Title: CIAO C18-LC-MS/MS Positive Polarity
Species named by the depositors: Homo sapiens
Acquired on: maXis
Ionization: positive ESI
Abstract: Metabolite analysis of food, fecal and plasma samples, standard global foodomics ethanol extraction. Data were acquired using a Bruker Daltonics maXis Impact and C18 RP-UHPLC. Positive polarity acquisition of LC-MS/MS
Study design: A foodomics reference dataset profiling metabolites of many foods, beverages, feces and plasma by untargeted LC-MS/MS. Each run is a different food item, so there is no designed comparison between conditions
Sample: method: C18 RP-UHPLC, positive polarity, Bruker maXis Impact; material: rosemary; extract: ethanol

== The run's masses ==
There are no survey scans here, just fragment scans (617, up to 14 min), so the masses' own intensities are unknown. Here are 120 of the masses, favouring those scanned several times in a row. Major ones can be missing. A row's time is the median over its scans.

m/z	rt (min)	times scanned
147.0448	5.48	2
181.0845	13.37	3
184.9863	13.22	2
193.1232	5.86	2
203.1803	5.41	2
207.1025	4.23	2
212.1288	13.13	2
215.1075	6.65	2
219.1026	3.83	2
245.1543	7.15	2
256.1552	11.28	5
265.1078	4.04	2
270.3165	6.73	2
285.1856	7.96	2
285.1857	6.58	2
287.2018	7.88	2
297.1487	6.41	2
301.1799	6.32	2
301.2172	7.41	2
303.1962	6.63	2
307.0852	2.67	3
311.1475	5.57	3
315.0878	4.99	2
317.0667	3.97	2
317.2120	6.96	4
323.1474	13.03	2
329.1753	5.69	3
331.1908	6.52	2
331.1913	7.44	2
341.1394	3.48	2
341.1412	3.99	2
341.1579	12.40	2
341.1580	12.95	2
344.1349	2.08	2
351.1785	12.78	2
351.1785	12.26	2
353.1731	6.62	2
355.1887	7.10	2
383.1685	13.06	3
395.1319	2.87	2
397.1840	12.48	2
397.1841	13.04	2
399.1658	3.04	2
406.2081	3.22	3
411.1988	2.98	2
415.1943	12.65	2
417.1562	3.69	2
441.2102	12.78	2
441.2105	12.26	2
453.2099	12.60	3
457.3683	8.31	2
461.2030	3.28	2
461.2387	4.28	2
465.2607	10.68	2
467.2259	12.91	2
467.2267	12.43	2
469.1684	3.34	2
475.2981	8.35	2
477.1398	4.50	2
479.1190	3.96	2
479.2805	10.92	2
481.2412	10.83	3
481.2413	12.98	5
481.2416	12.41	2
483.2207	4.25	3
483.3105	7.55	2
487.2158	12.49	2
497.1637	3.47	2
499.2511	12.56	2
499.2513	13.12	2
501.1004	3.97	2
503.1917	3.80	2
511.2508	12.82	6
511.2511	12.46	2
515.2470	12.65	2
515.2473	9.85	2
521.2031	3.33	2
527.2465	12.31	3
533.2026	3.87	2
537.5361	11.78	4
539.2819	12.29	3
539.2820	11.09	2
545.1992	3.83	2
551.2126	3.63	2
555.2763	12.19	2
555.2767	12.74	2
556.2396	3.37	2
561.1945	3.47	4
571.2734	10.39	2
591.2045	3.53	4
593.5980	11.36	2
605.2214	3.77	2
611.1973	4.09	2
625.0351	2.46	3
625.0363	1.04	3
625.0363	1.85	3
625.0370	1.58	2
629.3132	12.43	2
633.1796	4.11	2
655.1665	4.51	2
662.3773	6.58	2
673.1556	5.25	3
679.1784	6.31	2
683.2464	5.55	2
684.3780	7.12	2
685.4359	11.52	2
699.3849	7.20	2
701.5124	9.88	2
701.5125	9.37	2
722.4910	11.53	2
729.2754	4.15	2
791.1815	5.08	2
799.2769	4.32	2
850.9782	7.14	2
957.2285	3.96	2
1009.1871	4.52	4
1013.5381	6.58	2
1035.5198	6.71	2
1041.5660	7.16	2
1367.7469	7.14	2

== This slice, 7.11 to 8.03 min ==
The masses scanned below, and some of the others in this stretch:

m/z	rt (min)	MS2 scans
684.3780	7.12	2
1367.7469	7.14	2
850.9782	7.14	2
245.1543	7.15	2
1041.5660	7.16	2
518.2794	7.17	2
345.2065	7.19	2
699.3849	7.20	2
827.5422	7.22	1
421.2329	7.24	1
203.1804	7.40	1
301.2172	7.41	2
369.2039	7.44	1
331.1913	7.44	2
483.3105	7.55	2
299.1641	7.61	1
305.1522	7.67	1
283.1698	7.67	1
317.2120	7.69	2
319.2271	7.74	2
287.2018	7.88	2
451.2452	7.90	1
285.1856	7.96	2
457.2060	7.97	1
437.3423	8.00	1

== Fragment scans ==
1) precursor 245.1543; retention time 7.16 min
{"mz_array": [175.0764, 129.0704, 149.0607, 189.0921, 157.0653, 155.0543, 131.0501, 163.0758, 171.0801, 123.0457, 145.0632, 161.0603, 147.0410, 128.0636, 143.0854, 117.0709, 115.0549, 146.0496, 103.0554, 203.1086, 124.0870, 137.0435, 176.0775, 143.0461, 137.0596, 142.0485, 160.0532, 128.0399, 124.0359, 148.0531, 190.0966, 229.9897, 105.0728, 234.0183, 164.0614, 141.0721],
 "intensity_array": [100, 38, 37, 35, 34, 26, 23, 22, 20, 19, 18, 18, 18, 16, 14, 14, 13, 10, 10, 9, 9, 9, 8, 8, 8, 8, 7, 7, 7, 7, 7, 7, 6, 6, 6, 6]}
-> The ion is C16H21O2+. Estimated probability 0.99.
Peak formulas, by exact mass: 203.1086 C13H15O2+ (loss of C3H6) | 189.0921 C12H13O2+ (loss of C4H8) | 175.0764 C11H11O2+ (loss of C5H10) | 163.0758 C10H11O2+ (loss of C6H10) | 161.0603 C10H9O2+ (loss of C6H12) | 157.0653 C11H9O+ (loss of C5H12O) | 149.0607 C9H9O2+ (loss of C7H12) | 143.0854 C11H11+ (loss of C5H10O2) | 131.0501 C9H7O+ (loss of C7H14O) | 129.0704 C10H9+ (loss of C6H12O2) | 128.0636 C10H8+• | 117.0709 C9H9+ (loss of C7H12O2) | 115.0549 C9H7+ (loss of C7H14O2) | 103.0554 C8H7+ (loss of C8H14O2)

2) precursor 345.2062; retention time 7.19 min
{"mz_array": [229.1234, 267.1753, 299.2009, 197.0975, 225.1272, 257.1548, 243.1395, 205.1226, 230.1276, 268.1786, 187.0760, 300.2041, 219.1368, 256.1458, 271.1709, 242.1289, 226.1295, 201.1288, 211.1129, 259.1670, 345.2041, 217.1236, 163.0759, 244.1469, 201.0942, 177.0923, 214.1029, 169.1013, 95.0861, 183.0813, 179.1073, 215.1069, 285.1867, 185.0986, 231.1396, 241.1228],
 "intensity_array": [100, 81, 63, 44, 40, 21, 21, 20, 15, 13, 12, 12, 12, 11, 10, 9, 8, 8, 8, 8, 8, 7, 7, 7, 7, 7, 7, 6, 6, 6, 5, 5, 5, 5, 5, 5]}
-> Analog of carnosol (CC(C)c1cc2c(c(O)c1O)C13CCCC(C)(C)C1CC2OC3=O); mass difference +14.0157, +CH2. 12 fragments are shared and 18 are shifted. Formula C21H28O4, [M+H]+. Probably one more CH2 (methylated form or homolog); the site is not known. Treat the relationship as a lead only.
Peak formulas, by exact mass: 345.2041 C21H29O4+ (precursor) | 299.2009 C20H27O2+ (loss of CH2O2) | 285.1867 C19H25O2+ (loss of C2H4O2) | 271.1709 C18H23O2+ (loss of C3H6O2) | 267.1753 C19H23O+ (loss of C2H6O3) | 257.1548 C17H21O2+ (loss of C4H8O2) | 256.1458 C17H20O2+• | 243.1395 C16H19O2+ (loss of C5H10O2) | 241.1228 C16H17O2+ (loss of C5H12O2) | 231.1396 C15H19O2+ (loss of C6H10O2) | 229.1234 C15H17O2+ (loss of C6H12O2) | 225.1272 C16H17O+ (loss of C5H12O3) | 217.1236 C14H17O2+ (loss of C7H12O2) | 215.1069 C14H15O2+ (loss of C7H14O2) | 211.1129 C15H15O+ (loss of C6H14O3) | 205.1226 C13H17O2+ (loss of C8H12O2) | 201.1288 C14H17O+ (loss of C7H12O3) | 197.0975 C14H13O+ (loss of C7H16O3) | 187.0760 C12H11O2+ (loss of C9H18O2) | 183.0813 C13H11O+ (loss of C8H18O3) | 179.1073 C11H15O2+ (loss of C10H14O2) | 169.1013 C13H13+ (loss of C8H16O4) | 163.0759 C10H11O2+ (loss of C11H18O2)

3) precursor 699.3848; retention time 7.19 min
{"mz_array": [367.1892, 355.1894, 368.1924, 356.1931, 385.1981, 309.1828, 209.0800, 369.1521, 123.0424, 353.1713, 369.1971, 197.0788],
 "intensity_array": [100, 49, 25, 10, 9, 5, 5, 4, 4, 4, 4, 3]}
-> No annotation.

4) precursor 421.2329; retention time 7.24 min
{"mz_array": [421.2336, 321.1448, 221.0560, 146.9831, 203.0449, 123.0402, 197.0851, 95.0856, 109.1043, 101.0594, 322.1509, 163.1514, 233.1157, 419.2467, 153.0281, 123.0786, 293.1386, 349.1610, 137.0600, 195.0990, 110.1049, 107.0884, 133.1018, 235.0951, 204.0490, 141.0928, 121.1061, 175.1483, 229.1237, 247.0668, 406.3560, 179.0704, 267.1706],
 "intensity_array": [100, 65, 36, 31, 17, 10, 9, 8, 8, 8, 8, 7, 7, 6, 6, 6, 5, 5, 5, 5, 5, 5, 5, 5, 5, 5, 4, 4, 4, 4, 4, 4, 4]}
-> [M+Na]+ of C18H39O7P; best candidate, uncertain: Tri(butoxyethyl)phosphate, CCCCOCCOP(=O)(OCCOCCCC)OCCOCCCC. Estimated probability 0.56. Likely class: Organic phosphoric acids and derivatives.
Peak formulas, by exact mass: 421.2336 C18H39NaO7P+ (precursor) | 321.1448 C12H27NaO6P+ (loss of C6H12O) | 221.0560 C6H15NaO5P+ | 203.0449 C6H13NaO4P+ | 179.0704 C10H11O3+ | 175.1483 C13H19+ | 146.9831 C2H5NaO4P+ | 141.0928 C8H13O2+ | 133.1018 C10H13+ | 123.0786 C6H12NaO+ | 101.0594 C5H9O2+ | 95.0856 C7H11+
Structure candidates for C18H39O7P [M+Na]+, most likely first: 0.61 Tri(butoxyethyl)phosphate, CCCCOCCOP(=O)(OCCOCCCC)OCCOCCCC | 0.39 something else

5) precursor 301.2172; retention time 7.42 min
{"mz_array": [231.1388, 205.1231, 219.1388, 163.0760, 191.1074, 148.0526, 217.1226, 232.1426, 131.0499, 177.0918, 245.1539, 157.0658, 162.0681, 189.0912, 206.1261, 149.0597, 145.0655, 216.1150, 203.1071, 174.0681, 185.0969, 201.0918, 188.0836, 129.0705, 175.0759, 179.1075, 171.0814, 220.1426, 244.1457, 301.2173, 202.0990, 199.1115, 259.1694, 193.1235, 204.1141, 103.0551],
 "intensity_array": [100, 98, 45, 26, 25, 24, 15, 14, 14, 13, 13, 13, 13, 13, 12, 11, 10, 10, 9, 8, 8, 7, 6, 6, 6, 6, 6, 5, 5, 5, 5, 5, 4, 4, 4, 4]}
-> The ion is C20H29O2+. Estimated probability 1.00.
Peak formulas, by exact mass: 301.2173 C20H29O2+ (precursor) | 259.1694 C17H23O2+ (loss of C3H6) | 245.1539 C16H21O2+ (loss of C4H8) | 231.1388 C15H19O2+ (loss of C5H10) | 219.1388 C14H19O2+ (loss of C6H10) | 217.1226 C14H17O2+ (loss of C6H12) | 205.1231 C13H17O2+ (loss of C7H12) | 203.1071 C13H15O2+ (loss of C7H14) | 201.0918 C13H13O2+ (loss of C7H16) | 199.1115 C14H15O+ (loss of C6H14O) | 193.1235 C12H17O2+ (loss of C8H12) | 191.1074 C12H15O2+ (loss of C8H14) | 189.0912 C12H13O2+ (loss of C8H16) | 185.0969 C13H13O+ (loss of C7H16O) | 179.1075 C11H15O2+ (loss of C9H14) | 177.0918 C11H13O2+ (loss of C9H16) | 175.0759 C11H11O2+ (loss of C9H18) | 171.0814 C12H11O+ (loss of C8H18O) | 163.0760 C10H11O2+ (loss of C10H18) | 162.0681 C10H10O2+• | 157.0658 C11H9O+ (loss of C9H20O) | 149.0597 C9H9O2+ (loss of C11H20) | 148.0526 C9H8O2+• | 145.0655 C10H9O+ (loss of C10H20O) | 131.0499 C9H7O+ (loss of C11H22O) | 129.0705 C10H9+ (loss of C10H20O2)
Structure candidates for C20H28O2 [M+H]+, most likely first: 0.09 C=C(C)c1cc2c(c(OC)c1O)C1(C)CCCC(C)(C)C1C2 | 0.03 COc1c(C(C)C)cc2c(c1O)C1=C(CC2)C(C)(C)CCC1 (in silico) | 0.88 something else

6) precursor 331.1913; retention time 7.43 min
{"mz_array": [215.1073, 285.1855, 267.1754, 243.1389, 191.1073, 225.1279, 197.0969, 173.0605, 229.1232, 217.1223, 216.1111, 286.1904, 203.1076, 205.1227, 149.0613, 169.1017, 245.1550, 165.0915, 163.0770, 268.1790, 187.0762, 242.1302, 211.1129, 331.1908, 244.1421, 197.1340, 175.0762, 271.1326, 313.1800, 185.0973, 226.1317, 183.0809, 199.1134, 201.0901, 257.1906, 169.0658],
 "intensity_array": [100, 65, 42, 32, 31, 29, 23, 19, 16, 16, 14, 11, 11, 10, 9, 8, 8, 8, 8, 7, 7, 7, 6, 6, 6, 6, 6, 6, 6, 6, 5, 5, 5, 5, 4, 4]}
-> Tentatively CC(C)c1cc(O)c2c(c1O)C1CC3C(C)(C)CCCC23C(=O)O1 or a related isomer (C20H26O4, [M+H]+). Estimated probability 0.51. Likely class: Prenol lipids.
Peak formulas, by exact mass: 331.1908 C20H27O4+ (precursor) | 313.1800 C20H25O3+ (loss of H2O) | 285.1855 C19H25O2+ (loss of CH2O2) | 271.1326 C17H19O3+ (loss of C3H8O) | 267.1754 C19H23O+ (loss of CH2O2 + H2O) | 257.1906 C18H25O+ (loss of C2H2O3) | 245.1550 C16H21O2+ (loss of C4H6O2) | 243.1389 C16H19O2+ (loss of C4H8O2) | 229.1232 C15H17O2+ (loss of C5H10O2) | 225.1279 C16H17O+ (loss of C4H10O3) | 217.1223 C14H17O2+ (loss of C6H10O2) | 215.1073 C14H15O2+ (loss of C6H12O2) | 211.1129 C15H15O+ (loss of C5H12O3) | 205.1227 C13H17O2+ (loss of C7H10O2) | 203.1076 C13H15O2+ (loss of C7H12O2) | 199.1134 C14H15O+ (loss of C6H12O3) | 197.1340 C15H17+ (loss of C5H10O4) | 197.0969 C14H13O+ (loss of C6H14O3) | 191.1073 C12H15O2+ (loss of C8H12O2) | 187.0762 C12H11O2+ (loss of C8H16O2) | 185.0973 C13H13O+ (loss of C7H14O3) | 183.0809 C13H11O+ (loss of C7H16O3) | 175.0762 C11H11O2+ (loss of C9H16O2) | 173.0605 C11H9O2+ (loss of C9H18O2) | 169.1017 C13H13+ (loss of C7H14O4) | 169.0658 C12H9O+ (loss of C8H18O3) | 165.0915 C10H13O2+ (loss of C10H14O2) | 163.0770 C10H11O2+ (loss of C10H16O2) | 149.0613 C9H9O2+ (loss of C11H18O2)

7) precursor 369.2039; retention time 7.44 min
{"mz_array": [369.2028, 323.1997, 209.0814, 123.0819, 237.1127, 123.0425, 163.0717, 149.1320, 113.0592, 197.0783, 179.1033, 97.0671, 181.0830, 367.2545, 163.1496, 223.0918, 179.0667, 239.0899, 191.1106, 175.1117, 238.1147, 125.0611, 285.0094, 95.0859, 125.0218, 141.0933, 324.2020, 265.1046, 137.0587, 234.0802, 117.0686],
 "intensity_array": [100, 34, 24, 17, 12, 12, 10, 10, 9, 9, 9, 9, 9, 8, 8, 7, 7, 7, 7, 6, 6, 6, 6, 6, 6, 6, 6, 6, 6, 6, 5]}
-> Best ion formula, uncertain: C21H30NaO4+. This ion alone may not settle the call. Estimated probability 0.82.
Peak formulas, by exact mass: 369.2028 C21H30NaO4+ (precursor) | 323.1997 C20H28NaO2+ (loss of CH2O2) | 237.1127 C13H17O4+ (loss of C8H13Na) | 209.0814 C11H13O4+ (loss of C10H17Na) | 197.0783 C8H14NaO4+ (loss of C13H16) | 175.1117 C12H15O+ (loss of C9H15NaO3) | 163.1496 C12H19+ | 125.0611 C7H9O2+ | 125.0218 C4H6NaO3+ | 123.0819 C8H11O+ | 113.0592 C6H9O2+ | 95.0859 C7H11+

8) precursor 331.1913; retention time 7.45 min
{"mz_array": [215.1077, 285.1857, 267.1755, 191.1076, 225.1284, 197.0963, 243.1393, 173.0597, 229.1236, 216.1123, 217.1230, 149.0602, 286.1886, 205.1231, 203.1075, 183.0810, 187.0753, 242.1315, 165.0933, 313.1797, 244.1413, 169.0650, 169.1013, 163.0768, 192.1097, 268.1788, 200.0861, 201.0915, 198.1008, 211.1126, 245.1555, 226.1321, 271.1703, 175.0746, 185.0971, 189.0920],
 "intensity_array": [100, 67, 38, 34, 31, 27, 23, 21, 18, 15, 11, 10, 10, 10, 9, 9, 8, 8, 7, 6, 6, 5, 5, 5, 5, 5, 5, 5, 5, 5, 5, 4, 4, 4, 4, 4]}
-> Tentatively CC(C)c1cc(O)c2c(c1O)C1CC3C(C)(C)CCCC23C(=O)O1 or a related isomer (C20H26O4, [M+H]+). Estimated probability 0.51. Likely class: Prenol lipids.
Peak formulas, by exact mass: 313.1797 C20H25O3+ (loss of H2O) | 285.1857 C19H25O2+ (loss of CH2O2) | 271.1703 C18H23O2+ (loss of C2H4O2) | 267.1755 C19H23O+ (loss of CH2O2 + H2O) | 245.1555 C16H21O2+ (loss of C4H6O2) | 243.1393 C16H19O2+ (loss of C4H8O2) | 229.1236 C15H17O2+ (loss of C5H10O2) | 225.1284 C16H17O+ (loss of C4H10O3) | 217.1230 C14H17O2+ (loss of C6H10O2) | 215.1077 C14H15O2+ (loss of C6H12O2) | 211.1126 C15H15O+ (loss of C5H12O3) | 205.1231 C13H17O2+ (loss of C7H10O2) | 203.1075 C13H15O2+ (loss of C7H12O2) | 201.0915 C13H13O2+ (loss of C7H14O2) | 197.0963 C14H13O+ (loss of C6H14O3) | 191.1076 C12H15O2+ (loss of C8H12O2) | 189.0920 C12H13O2+ (loss of C8H14O2) | 187.0753 C12H11O2+ (loss of C8H16O2) | 185.0971 C13H13O+ (loss of C7H14O3) | 183.0810 C13H11O+ (loss of C7H16O3) | 173.0597 C11H9O2+ (loss of C9H18O2) | 169.1013 C13H13+ (loss of C7H14O4) | 169.0650 C12H9O+ (loss of C8H18O3) | 163.0768 C10H11O2+ (loss of C10H16O2) | 149.0602 C9H9O2+ (loss of C11H18O2)

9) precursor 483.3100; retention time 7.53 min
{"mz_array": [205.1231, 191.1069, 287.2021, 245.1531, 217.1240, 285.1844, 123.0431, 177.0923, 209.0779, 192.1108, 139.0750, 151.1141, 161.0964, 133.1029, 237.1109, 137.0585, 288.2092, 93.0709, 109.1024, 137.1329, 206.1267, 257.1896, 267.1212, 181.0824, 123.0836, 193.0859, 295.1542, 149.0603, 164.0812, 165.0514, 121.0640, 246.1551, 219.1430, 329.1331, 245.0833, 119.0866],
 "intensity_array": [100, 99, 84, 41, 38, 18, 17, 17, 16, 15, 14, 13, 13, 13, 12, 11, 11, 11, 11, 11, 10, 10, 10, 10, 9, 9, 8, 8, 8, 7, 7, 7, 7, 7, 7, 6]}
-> Low-mass fragments fit 137.1329 C10H17+, 133.1029 C10H13+, 119.0866 C9H11+, 109.1024 C8H13+, 93.0709 C7H9+.

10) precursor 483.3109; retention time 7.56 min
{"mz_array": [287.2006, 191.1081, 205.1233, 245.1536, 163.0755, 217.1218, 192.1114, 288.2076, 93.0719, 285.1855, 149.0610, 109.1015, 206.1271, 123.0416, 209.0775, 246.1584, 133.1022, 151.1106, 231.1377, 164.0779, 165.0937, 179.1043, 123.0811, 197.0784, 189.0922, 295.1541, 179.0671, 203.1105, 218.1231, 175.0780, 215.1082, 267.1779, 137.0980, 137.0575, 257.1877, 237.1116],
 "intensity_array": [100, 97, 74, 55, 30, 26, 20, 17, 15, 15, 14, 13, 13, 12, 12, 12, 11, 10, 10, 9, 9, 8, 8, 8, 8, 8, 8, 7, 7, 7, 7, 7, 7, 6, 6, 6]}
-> Low-mass fragments fit 133.1022 C10H13+, 109.1015 C8H13+.

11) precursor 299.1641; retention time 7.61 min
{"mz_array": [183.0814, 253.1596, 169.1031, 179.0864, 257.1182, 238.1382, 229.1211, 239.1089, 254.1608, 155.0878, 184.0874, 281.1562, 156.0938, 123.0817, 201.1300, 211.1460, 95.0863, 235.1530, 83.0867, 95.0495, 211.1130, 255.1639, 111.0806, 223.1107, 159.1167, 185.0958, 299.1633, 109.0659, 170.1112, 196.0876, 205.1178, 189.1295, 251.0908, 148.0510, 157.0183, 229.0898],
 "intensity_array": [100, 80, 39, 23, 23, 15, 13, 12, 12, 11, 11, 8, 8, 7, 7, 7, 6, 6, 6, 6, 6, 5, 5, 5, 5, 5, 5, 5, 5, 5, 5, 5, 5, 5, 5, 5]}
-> The ion is C19H23O3+. Estimated probability 1.00.
Peak formulas, by exact mass: 299.1633 C19H23O3+ (precursor) | 281.1562 C19H21O2+ (loss of H2O) | 257.1182 C16H17O3+ (loss of C3H6) | 253.1596 C18H21O+ (loss of CH2O2) | 239.1089 C16H15O2+ (loss of C3H8O) | 211.1130 C15H15O+ (loss of C4H8O2) | 189.1295 C13H17O+ (loss of C6H6O2) | 185.0958 C13H13O+ (loss of C6H10O2) | 183.0814 C13H11O+ (loss of C6H12O2) | 179.0864 C14H11+ (loss of C5H12O3) | 169.1031 C13H13+ (loss of C6H10O3) | 159.1167 C12H15+ (loss of C7H8O3) | 123.0817 C8H11O+ (loss of C11H12O2) | 111.0806 C7H11O+ (loss of C12H12O2) | 109.0659 C7H9O+ (loss of C12H14O2) | 95.0863 C7H11+ | 95.0495 C6H7O+ | 83.0867 C6H11+

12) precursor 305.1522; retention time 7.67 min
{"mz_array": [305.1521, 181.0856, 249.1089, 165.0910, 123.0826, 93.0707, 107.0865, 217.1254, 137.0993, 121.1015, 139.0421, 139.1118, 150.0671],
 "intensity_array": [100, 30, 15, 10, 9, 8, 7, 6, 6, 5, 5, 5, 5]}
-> The ion is C19H22NaO2+. This ion alone may not settle the call.

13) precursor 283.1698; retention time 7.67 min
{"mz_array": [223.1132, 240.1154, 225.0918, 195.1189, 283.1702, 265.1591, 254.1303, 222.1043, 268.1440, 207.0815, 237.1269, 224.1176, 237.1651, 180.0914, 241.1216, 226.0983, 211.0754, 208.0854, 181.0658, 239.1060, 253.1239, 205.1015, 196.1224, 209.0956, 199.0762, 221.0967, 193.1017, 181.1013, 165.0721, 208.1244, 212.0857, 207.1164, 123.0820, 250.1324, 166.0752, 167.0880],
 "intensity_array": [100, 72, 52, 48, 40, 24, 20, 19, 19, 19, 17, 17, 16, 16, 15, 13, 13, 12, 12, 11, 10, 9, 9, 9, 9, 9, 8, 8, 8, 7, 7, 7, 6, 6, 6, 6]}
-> [M+H]+ of C19H22O2; best candidate, uncertain: Miltirone, CC(C)C1=Cc2ccc3c(c2C(=O)C1=O)CCCC3(C)C. Estimated probability 0.61. Likely class: Prenol lipids.
Peak formulas, by exact mass: 283.1702 C19H23O2+ (precursor) | 265.1591 C19H21O+ (loss of H2O) | 254.1303 C17H18O2+• | 253.1239 C17H17O2+ (loss of C2H6) | 240.1154 C16H16O2+• | 237.1651 C18H21+ (loss of CH2O2) | 225.0918 C15H13O2+ (loss of C4H10) | 223.1132 C16H15O+ (loss of C3H8O) | 222.1043 C16H14O+• | 221.0967 C16H13O+ | 211.0754 C14H11O2+ (loss of C5H12) | 205.1015 C16H13+ | 199.0762 C13H11O2+ (loss of C6H12) | 195.1189 C15H15+ (loss of C4H8O2) | 193.1017 C15H13+ (loss of C4H10O2) | 181.1013 C14H13+ (loss of C5H10O2) | 181.0658 C13H9O+ (loss of C6H14O) | 123.0820 C8H11O+ (loss of C11H12O)
Structure candidates for C19H22O2 [M+H]+, most likely first: 0.61 Miltirone, CC(C)C1=Cc2ccc3c(c2C(=O)C1=O)CCCC3(C)C | 0.39 something else

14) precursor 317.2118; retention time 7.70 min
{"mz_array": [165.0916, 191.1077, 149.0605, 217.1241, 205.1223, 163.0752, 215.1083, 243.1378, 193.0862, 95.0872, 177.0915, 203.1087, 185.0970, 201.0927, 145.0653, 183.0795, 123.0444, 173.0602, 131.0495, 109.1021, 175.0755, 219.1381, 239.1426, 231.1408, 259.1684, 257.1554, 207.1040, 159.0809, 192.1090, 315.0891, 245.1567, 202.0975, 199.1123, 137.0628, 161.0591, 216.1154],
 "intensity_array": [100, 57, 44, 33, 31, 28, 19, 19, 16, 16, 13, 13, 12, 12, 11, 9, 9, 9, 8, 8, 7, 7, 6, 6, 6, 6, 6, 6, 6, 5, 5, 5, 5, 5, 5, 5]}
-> Ion C20H29O3+, likely [M+H]+ of C20H28O3; structure open. Estimated probability 0.78. Likely class: Prenol lipids.
Peak formulas, by exact mass: 257.1554 C17H21O2+ (loss of C3H8O) | 243.1378 C16H19O2+ (loss of C4H10O) | 219.1381 C14H19O2+ (loss of C6H10O) | 217.1241 C14H17O2+ (loss of C6H12O) | 215.1083 C14H15O2+ (loss of C6H14O) | 207.1040 C12H15O3+ (loss of C8H14) | 205.1223 C13H17O2+ (loss of C7H12O) | 203.1087 C13H15O2+ (loss of C7H14O) | 201.0927 C13H13O2+ (loss of C7H16O) | 199.1123 C14H15O+ (loss of C6H14O2) | 193.0862 C11H13O3+ (loss of C9H16) | 191.1077 C12H15O2+ (loss of C8H14O) | 185.0970 C13H13O+ (loss of C7H16O2) | 177.0915 C11H13O2+ (loss of C9H16O) | 175.0755 C11H11O2+ (loss of C9H18O) | 173.0602 C11H9O2+ (loss of C9H20O) | 165.0916 C10H13O2+ (loss of C10H16O) | 163.0752 C10H11O2+ (loss of C10H18O) | 159.0809 C11H11O+ (loss of C9H18O2) | 149.0605 C9H9O2+ (loss of C11H20O) | 145.0653 C10H9O+ (loss of C10H20O2) | 131.0495 C9H7O+ (loss of C11H22O2) | 109.1021 C8H13+
Structure candidates for C20H28O3 [M+H]+, most likely first: 0.15 11-Hydroxysugiol, CC(C)c1cc2c(c(O)c1O)C1(C)CCCC(C)(C)C1CC2=O | 0.05 CC(C)c1cc2c(c(O)c1O)C1(C)CCCC(C)(C)C1C(=O)C2 | 0.05 20-deoxocarnosol, CC(C)c1cc2c(c(O)c1O)C13CCCC(C)(C)C1CC2OC3 | 0.05 CC(C)c1cc2c(c(O)c1O)CCC1C(C)(C)CC(=O)CC21C | 0.04 Rosmaridiphenol, CC(C)c1cc2c(c(O)c1O)C(=O)C1CCCC(C)(C)C1CC2 | 0.66 something else

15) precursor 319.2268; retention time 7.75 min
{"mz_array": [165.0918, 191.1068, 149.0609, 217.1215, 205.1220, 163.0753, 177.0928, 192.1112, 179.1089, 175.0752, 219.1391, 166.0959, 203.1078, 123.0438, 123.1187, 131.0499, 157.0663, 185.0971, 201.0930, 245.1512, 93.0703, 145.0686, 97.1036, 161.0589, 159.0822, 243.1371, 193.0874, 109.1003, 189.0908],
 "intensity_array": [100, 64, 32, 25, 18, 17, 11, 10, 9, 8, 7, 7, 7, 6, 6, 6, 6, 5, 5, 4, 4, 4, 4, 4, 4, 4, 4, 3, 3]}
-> Ion C20H31O3+, likely [M+H]+ of C20H30O3; structure open. Estimated probability 0.72. Likely class: Prenol lipids.
Peak formulas, by exact mass: 219.1391 C14H19O2+ (loss of C6H12O) | 203.1078 C13H15O2+ (loss of C7H16O) | 191.1068 C12H15O2+ (loss of C8H16O) | 177.0928 C11H13O2+ (loss of C9H18O) | 175.0752 C11H11O2+ (loss of C9H20O) | 165.0918 C10H13O2+ (loss of C10H18O) | 163.0753 C10H11O2+ (loss of C10H20O) | 157.0663 C11H9O+ | 149.0609 C9H9O2+ (loss of C11H22O) | 131.0499 C9H7O+ (loss of C11H24O2) | 93.0703 C7H9+

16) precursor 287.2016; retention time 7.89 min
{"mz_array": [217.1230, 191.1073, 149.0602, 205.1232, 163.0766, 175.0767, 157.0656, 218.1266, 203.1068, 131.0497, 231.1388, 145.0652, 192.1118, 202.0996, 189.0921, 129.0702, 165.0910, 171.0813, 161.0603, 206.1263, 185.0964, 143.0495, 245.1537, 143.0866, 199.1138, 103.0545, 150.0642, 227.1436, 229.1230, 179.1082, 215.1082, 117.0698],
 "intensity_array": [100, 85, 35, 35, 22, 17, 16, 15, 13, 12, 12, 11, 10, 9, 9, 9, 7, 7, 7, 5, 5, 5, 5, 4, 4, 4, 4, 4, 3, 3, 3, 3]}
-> The ion is C19H27O2+. Estimated probability 1.00. Likely class: Prenol lipids.
Peak formulas, by exact mass: 245.1537 C16H21O2+ (loss of C3H6) | 231.1388 C15H19O2+ (loss of C4H8) | 217.1230 C14H17O2+ (loss of C5H10) | 205.1232 C13H17O2+ (loss of C6H10) | 203.1068 C13H15O2+ (loss of C6H12) | 199.1138 C14H15O+ (loss of C5H12O) | 191.1073 C12H15O2+ (loss of C7H12) | 189.0921 C12H13O2+ (loss of C7H14) | 185.0964 C13H13O+ (loss of C6H14O) | 175.0767 C11H11O2+ (loss of C8H16) | 171.0813 C12H11O+ (loss of C7H16O) | 165.0910 C10H13O2+ (loss of C9H14) | 163.0766 C10H11O2+ (loss of C9H16) | 161.0603 C10H9O2+ (loss of C9H18) | 157.0656 C11H9O+ (loss of C8H18O) | 149.0602 C9H9O2+ (loss of C10H18) | 145.0652 C10H9O+ (loss of C9H18O) | 143.0866 C11H11+ (loss of C8H16O2) | 143.0495 C10H7O+ (loss of C9H20O) | 131.0497 C9H7O+ (loss of C10H20O) | 129.0702 C10H9+ (loss of C9H18O2) | 103.0545 C8H7+ (loss of C11H20O2)

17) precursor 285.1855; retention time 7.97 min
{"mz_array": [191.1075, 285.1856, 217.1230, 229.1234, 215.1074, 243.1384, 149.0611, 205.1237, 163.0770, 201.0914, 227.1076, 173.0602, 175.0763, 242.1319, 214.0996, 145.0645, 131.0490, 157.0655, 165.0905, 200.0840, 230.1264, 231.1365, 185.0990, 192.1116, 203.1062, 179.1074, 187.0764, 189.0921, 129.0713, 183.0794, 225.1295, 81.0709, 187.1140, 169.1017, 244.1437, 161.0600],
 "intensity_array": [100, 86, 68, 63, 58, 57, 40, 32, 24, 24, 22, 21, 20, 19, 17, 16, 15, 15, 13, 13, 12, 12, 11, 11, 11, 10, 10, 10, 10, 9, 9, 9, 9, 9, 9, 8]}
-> The ion is C19H25O2+. Estimated probability 0.99.
Peak formulas, by exact mass: 285.1856 C19H25O2+ (precursor) | 243.1384 C16H19O2+ (loss of C3H6) | 242.1319 C16H18O2+• | 229.1234 C15H17O2+ (loss of C4H8) | 227.1076 C15H15O2+ (loss of C4H10) | 225.1295 C16H17O+ (loss of C3H8O) | 217.1230 C14H17O2+ (loss of C5H8) | 215.1074 C14H15O2+ (loss of C5H10) | 214.0996 C14H14O2+• | 205.1237 C13H17O2+ (loss of C6H8) | 201.0914 C13H13O2+ (loss of C6H12) | 200.0840 C13H12O2+• | 191.1075 C12H15O2+ (loss of C7H10) | 189.0921 C12H13O2+ (loss of C7H12) | 187.0764 C12H11O2+ (loss of C7H14) | 179.1074 C11H15O2+ (loss of C8H10) | 175.0763 C11H11O2+ (loss of C8H14) | 173.0602 C11H9O2+ (loss of C8H16) | 169.1017 C13H13+ (loss of C6H12O2) | 163.0770 C10H11O2+ (loss of C9H14) | 161.0600 C10H9O2+ (loss of C9H16) | 157.0655 C11H9O+ (loss of C8H16O) | 149.0611 C9H9O2+ (loss of C10H16) | 131.0490 C9H7O+ (loss of C10H18O) | 129.0713 C10H9+ (loss of C9H16O2) | 81.0709 C6H9+

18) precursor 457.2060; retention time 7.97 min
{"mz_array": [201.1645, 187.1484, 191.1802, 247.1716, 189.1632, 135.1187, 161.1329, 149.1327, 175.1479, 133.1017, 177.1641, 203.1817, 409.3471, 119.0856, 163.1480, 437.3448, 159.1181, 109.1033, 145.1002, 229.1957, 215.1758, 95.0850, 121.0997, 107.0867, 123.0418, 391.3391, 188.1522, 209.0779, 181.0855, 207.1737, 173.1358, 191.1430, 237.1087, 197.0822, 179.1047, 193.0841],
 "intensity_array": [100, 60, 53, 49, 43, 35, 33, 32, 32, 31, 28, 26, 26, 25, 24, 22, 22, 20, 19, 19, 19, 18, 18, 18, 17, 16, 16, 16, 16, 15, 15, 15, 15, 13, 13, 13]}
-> Losses from the precursor: C12H20O10 to 133.1017. Low-mass fragments fit 161.1329 C12H17+, 159.1181 C12H15+, 149.1327 C11H17+, 133.1017 C10H13+, 119.0856 C9H11+, 107.0867 C8H11+. Formula candidates: C20H34NaO10+ 0.16.

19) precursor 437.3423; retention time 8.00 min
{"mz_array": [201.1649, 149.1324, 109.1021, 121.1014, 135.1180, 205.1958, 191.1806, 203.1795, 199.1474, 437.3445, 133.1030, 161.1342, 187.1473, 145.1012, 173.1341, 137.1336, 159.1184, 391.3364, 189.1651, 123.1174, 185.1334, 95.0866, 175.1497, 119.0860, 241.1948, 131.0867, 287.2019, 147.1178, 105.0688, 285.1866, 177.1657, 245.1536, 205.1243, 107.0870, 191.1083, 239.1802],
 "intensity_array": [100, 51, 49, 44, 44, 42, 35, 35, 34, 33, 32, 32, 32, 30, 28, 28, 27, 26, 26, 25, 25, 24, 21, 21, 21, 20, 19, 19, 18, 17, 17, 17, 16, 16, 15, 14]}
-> The ion is C30H45O2+. Estimated probability 1.00. Likely class: Prenol lipids.
Peak formulas, by exact mass: 437.3445 C30H45O2+ (precursor) | 391.3364 C29H43+ (loss of CH2O2) | 287.2019 C19H27O2+ (loss of C11H18) | 285.1866 C19H25O2+ (loss of C11H20) | 245.1536 C16H21O2+ (loss of C14H24) | 241.1948 C18H25+ (loss of C12H20O2) | 239.1802 C18H23+ (loss of C12H22O2) | 205.1958 C15H25+ | 205.1243 C13H17O2+ | 203.1795 C15H23+ | 201.1649 C15H21+ | 191.1806 C14H23+ | 191.1083 C12H15O2+ | 189.1651 C14H21+ | 185.1334 C14H17+ | 177.1657 C13H21+ | 175.1497 C13H19+ | 173.1341 C13H17+ | 161.1342 C12H17+ | 159.1184 C12H15+ | 149.1324 C11H17+ | 147.1178 C11H15+ | 145.1012 C11H13+ | 137.1336 C10H17+ | 135.1180 C10H15+ | 131.0867 C10H11+ | 123.1174 C9H15+ | 121.1014 C9H13+ | 119.0860 C9H11+ | 109.1021 C8H13+ | 107.0870 C8H11+ | 95.0866 C7H11+

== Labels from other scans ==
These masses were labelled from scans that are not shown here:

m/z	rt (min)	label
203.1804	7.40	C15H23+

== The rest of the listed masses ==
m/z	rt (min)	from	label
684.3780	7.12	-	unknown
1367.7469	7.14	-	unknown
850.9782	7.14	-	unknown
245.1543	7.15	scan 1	C16H21O2+
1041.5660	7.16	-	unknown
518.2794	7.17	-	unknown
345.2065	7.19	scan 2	probably C21H28O4 [M+H]+
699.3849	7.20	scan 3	unknown
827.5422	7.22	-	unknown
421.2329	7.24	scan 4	tentatively Tri(butoxyethyl)phosphate, C18H39O7P [M+Na]+, usually a lab contaminant
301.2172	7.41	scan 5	C20H29O2+
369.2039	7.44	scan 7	tentatively C21H30NaO4+
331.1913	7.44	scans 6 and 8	tentatively CC(C)c1cc(O)c2c(c1O)C1CC3C(C)(C)CCCC23C(=O)O1 or an isomer, C20H26O4 [M+H]+
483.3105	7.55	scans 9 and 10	unknown
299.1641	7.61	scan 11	C19H23O3+
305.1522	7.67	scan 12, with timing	probably [M+Na]+ of the molecule that gives 283.1698 (tentatively Miltirone)
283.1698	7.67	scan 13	tentatively Miltirone, C19H22O2 [M+H]+
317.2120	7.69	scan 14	probably C20H28O3 [M+H]+
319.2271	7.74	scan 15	probably C20H30O3 [M+H]+
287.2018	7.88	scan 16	C19H27O2+
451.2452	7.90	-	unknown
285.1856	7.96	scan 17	C19H25O2+
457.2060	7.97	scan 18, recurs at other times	unknown (perhaps background, or a peak's tail)
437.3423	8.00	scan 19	C30H45O2+

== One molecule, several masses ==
- At 7.67 min, 2 masses probably come from one molecule, tentatively Miltirone (C19H22O2): 283.1698 [M+H]+ and 305.1522 [M+Na]+.